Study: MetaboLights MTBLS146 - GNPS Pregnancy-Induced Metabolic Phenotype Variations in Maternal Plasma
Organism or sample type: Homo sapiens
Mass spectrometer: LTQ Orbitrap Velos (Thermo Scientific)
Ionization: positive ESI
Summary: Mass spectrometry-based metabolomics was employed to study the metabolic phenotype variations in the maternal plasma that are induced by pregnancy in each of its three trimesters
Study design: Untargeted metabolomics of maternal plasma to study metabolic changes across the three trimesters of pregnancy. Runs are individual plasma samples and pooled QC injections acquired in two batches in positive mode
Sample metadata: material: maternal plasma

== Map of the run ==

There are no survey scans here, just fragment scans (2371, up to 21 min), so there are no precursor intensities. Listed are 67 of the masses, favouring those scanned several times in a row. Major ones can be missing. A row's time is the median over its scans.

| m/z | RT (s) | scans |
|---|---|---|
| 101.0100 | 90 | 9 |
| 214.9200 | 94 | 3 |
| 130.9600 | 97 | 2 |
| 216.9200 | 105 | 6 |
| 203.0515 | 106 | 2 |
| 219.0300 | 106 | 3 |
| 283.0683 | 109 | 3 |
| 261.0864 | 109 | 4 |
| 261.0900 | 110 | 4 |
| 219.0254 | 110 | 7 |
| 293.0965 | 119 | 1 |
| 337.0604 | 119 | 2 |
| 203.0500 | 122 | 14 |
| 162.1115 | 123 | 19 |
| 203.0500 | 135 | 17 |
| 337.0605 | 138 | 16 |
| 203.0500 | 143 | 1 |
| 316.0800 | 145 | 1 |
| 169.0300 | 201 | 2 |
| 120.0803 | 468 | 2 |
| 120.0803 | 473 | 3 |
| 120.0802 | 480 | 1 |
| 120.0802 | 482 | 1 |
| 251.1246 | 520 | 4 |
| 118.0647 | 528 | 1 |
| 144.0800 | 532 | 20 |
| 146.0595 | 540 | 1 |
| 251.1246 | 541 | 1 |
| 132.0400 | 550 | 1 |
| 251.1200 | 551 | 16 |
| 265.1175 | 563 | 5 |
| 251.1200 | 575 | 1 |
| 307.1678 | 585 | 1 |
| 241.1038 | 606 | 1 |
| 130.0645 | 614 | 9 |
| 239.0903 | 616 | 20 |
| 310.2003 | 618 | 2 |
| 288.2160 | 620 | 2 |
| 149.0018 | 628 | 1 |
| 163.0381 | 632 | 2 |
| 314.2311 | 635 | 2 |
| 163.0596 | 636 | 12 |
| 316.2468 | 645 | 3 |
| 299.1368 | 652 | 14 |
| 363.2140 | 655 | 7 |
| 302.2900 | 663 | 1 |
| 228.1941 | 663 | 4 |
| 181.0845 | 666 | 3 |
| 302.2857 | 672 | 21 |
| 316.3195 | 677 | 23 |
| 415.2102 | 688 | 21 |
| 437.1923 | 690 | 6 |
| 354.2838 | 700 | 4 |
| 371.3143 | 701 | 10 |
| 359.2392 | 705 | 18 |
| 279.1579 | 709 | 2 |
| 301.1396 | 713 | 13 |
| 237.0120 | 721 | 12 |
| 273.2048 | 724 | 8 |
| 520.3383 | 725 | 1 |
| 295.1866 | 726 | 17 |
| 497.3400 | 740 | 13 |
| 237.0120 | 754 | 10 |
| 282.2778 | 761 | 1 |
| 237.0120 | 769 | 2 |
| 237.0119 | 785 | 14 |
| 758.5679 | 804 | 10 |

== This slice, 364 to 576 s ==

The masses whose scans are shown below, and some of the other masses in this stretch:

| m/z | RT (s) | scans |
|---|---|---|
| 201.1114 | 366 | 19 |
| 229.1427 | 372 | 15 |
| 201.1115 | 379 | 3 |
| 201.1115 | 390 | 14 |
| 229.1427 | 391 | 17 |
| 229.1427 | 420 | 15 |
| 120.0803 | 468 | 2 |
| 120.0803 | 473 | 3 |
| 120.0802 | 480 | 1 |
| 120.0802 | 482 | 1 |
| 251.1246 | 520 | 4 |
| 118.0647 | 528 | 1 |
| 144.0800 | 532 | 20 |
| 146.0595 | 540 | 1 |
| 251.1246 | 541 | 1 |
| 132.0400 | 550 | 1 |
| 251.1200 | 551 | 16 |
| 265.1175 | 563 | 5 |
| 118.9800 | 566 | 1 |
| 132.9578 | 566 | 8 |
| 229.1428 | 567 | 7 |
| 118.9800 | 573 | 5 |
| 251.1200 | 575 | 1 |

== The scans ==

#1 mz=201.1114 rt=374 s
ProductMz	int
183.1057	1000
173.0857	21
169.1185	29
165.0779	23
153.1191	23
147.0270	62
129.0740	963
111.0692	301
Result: Tentative composition C10H17O4+. This scan alone may not settle the call. Much of the strong signal is not assigned to this ion.

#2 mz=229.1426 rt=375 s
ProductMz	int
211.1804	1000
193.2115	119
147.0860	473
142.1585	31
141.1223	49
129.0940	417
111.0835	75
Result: Tentative composition C12H21O4+. This scan alone may not settle the call. Much of the strong signal is not assigned to this ion.

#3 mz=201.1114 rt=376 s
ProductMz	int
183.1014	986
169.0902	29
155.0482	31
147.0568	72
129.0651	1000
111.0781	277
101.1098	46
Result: Tentative composition C10H17O4+. This scan alone may not settle the call. Much of the strong signal is not assigned to this ion.

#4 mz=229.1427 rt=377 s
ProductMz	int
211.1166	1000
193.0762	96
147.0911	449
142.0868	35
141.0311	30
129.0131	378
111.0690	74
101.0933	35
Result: Tentative composition C12H21O4+. This scan alone may not settle the call. Much of the strong signal is not assigned to this ion.

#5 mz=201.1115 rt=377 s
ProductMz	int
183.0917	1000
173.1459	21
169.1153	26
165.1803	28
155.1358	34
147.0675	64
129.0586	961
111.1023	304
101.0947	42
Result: Tentative composition C10H17O4+. This scan alone may not settle the call. Much of the strong signal is not assigned to this ion.

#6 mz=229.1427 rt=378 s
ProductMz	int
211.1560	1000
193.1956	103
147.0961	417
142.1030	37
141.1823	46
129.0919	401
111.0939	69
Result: Tentative composition C12H21O4+. This scan alone may not settle the call. Much of the strong signal is not assigned to this ion.

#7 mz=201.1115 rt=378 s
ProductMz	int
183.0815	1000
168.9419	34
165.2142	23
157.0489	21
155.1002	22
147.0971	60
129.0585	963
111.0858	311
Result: Tentative composition C10H17O4+. This scan alone may not settle the call. Much of the strong signal is not assigned to this ion.

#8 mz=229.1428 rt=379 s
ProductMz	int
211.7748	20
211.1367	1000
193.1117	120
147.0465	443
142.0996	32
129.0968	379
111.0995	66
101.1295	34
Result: Tentative composition C12H21O4+. This scan alone may not settle the call. Much of the strong signal is not assigned to this ion.

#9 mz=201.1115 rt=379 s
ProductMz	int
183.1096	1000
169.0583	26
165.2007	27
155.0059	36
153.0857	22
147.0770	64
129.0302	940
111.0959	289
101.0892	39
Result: Tentative composition C10H17O4+. This scan alone may not settle the call. Much of the strong signal is not assigned to this ion.

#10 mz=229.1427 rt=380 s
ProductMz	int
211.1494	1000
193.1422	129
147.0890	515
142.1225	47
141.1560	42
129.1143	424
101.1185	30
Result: Tentative composition C12H21O4+. This scan alone may not settle the call. Much of the strong signal is not assigned to this ion.

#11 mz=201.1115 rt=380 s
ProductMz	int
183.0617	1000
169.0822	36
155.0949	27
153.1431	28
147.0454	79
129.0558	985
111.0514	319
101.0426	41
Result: Tentative composition C10H17O4+. This scan alone may not settle the call. Much of the strong signal is not assigned to this ion.

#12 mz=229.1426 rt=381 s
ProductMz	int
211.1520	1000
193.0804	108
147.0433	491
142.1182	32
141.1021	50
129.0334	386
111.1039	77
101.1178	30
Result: Tentative composition C12H21O4+. This scan alone may not settle the call. Much of the strong signal is not assigned to this ion.

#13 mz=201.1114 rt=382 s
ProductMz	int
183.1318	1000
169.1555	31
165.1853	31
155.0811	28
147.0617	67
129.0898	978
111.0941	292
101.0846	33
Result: Tentative composition C10H17O4+. This scan alone may not settle the call. Much of the strong signal is not assigned to this ion.

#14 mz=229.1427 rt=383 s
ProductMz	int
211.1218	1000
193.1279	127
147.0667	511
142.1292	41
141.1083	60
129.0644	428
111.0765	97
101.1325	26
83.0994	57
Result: Tentative composition C12H21O4+. This scan alone may not settle the call. Much of the strong signal is not assigned to this ion.

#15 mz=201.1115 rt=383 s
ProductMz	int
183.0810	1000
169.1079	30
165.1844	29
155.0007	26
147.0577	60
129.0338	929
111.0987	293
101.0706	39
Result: Tentative composition C10H17O4+. This scan alone may not settle the call. Much of the strong signal is not assigned to this ion.

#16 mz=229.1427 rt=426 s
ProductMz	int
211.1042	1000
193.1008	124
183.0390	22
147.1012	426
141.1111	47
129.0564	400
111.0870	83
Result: Tentative composition C12H21O4+. This scan alone may not settle the call. Much of the strong signal is not assigned to this ion.

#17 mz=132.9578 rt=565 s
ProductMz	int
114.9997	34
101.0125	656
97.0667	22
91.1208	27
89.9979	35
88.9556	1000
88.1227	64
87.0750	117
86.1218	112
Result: Reads as inorganic or metal-containing ion. This scan alone may not settle the call. Confidence 0.71.

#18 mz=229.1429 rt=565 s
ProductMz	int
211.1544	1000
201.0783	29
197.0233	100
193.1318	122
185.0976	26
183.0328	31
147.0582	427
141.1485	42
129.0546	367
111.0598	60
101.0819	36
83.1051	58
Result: Tentative composition C12H21O4+. This scan alone may not settle the call. Much of the strong signal is not assigned to this ion.

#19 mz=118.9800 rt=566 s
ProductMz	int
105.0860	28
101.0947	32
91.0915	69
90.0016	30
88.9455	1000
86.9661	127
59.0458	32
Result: Reads as inorganic or metal-containing ion. This scan alone may not settle the call. Confidence 0.78.

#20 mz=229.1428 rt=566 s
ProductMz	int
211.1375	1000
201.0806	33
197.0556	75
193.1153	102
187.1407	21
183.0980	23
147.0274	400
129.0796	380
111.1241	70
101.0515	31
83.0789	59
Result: Tentative composition C12H21O4+. This scan alone may not settle the call. Much of the strong signal is not assigned to this ion.

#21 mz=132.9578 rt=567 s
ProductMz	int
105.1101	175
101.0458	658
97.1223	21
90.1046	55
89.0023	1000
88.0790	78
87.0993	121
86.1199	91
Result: Reads as inorganic or metal-containing ion. This scan alone may not settle the call. Confidence 0.64.

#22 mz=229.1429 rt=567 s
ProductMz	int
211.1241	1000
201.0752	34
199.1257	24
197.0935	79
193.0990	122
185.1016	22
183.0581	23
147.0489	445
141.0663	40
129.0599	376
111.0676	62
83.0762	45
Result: Tentative composition C12H21O4+. This scan alone may not settle the call. Much of the strong signal is not assigned to this ion.

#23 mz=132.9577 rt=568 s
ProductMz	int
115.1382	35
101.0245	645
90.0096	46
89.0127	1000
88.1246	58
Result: Reads as inorganic or metal-containing ion. This scan alone may not settle the call. Confidence 0.70.

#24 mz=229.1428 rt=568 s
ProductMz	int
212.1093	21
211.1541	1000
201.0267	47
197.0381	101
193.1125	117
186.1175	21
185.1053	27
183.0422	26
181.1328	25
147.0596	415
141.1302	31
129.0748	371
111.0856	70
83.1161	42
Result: Tentative composition C12H21O4+. This scan alone may not settle the call. Much of the strong signal is not assigned to this ion.

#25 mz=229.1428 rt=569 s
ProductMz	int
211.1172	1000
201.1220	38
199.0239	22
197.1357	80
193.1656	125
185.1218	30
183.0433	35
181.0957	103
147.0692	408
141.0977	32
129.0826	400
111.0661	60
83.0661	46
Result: Tentative composition C12H21O4+. This scan alone may not settle the call. Much of the strong signal is not assigned to this ion.

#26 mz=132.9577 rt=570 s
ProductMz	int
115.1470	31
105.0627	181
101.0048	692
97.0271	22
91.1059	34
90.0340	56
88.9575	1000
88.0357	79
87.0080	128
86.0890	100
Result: Reads as inorganic or metal-containing ion. This scan alone may not settle the call. Confidence 0.70.

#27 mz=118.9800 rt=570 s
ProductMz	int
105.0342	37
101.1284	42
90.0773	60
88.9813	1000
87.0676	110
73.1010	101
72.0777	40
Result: Reads as inorganic or metal-containing ion. This scan alone may not settle the call. Confidence 0.78.

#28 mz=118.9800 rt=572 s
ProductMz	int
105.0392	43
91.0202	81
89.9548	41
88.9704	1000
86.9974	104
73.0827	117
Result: Reads as inorganic or metal-containing ion. This scan alone may not settle the call. Confidence 0.78.

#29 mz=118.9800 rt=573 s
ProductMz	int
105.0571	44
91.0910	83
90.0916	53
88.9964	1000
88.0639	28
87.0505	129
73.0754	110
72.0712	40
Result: Reads as inorganic or metal-containing ion. This scan alone may not settle the call. Confidence 0.78.

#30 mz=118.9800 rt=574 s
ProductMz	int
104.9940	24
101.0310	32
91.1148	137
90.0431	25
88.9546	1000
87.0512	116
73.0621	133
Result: Reads as inorganic or metal-containing ion. This scan alone may not settle the call. Confidence 0.78.

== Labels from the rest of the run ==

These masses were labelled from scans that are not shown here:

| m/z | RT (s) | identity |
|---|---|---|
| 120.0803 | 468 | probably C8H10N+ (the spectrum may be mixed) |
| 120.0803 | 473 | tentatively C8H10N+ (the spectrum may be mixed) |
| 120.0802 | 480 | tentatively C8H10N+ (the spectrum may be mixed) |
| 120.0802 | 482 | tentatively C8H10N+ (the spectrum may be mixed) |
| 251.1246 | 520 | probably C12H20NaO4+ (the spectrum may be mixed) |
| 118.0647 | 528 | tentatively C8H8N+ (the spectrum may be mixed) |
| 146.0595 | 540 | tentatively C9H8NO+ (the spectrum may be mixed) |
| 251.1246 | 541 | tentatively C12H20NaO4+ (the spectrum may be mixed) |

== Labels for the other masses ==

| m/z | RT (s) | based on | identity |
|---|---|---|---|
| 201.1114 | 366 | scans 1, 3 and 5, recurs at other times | tentatively C10H17O4+ (the spectrum may be mixed) (perhaps background, or a peak's tail) |
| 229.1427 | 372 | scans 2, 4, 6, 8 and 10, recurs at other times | tentatively C12H21O4+ (the spectrum may be mixed) (perhaps background, or a peak's tail) |
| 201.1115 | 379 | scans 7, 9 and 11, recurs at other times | tentatively C10H17O4+ (the spectrum may be mixed) (perhaps background, or a peak's tail) |
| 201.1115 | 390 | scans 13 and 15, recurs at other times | tentatively C10H17O4+ (the spectrum may be mixed) (perhaps background, or a peak's tail) |
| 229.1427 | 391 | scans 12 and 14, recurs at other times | tentatively C12H21O4+ (the spectrum may be mixed) (perhaps background, or a peak's tail) |
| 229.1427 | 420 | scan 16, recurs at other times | tentatively C12H21O4+ (the spectrum may be mixed) (perhaps background, or a peak's tail) |
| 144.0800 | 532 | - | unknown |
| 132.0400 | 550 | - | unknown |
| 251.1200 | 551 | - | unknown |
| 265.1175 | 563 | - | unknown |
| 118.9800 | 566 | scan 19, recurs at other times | probably an inorganic or metal-containing ion (perhaps background, or a peak's tail) |
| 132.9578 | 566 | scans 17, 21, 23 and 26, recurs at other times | probably an inorganic or metal-containing ion (perhaps background, or a peak's tail) |
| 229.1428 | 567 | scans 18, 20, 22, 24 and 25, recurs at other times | tentatively C12H21O4+ (the spectrum may be mixed) (perhaps background, or a peak's tail) |
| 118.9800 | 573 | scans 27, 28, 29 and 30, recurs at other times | probably an inorganic or metal-containing ion (perhaps background, or a peak's tail) |
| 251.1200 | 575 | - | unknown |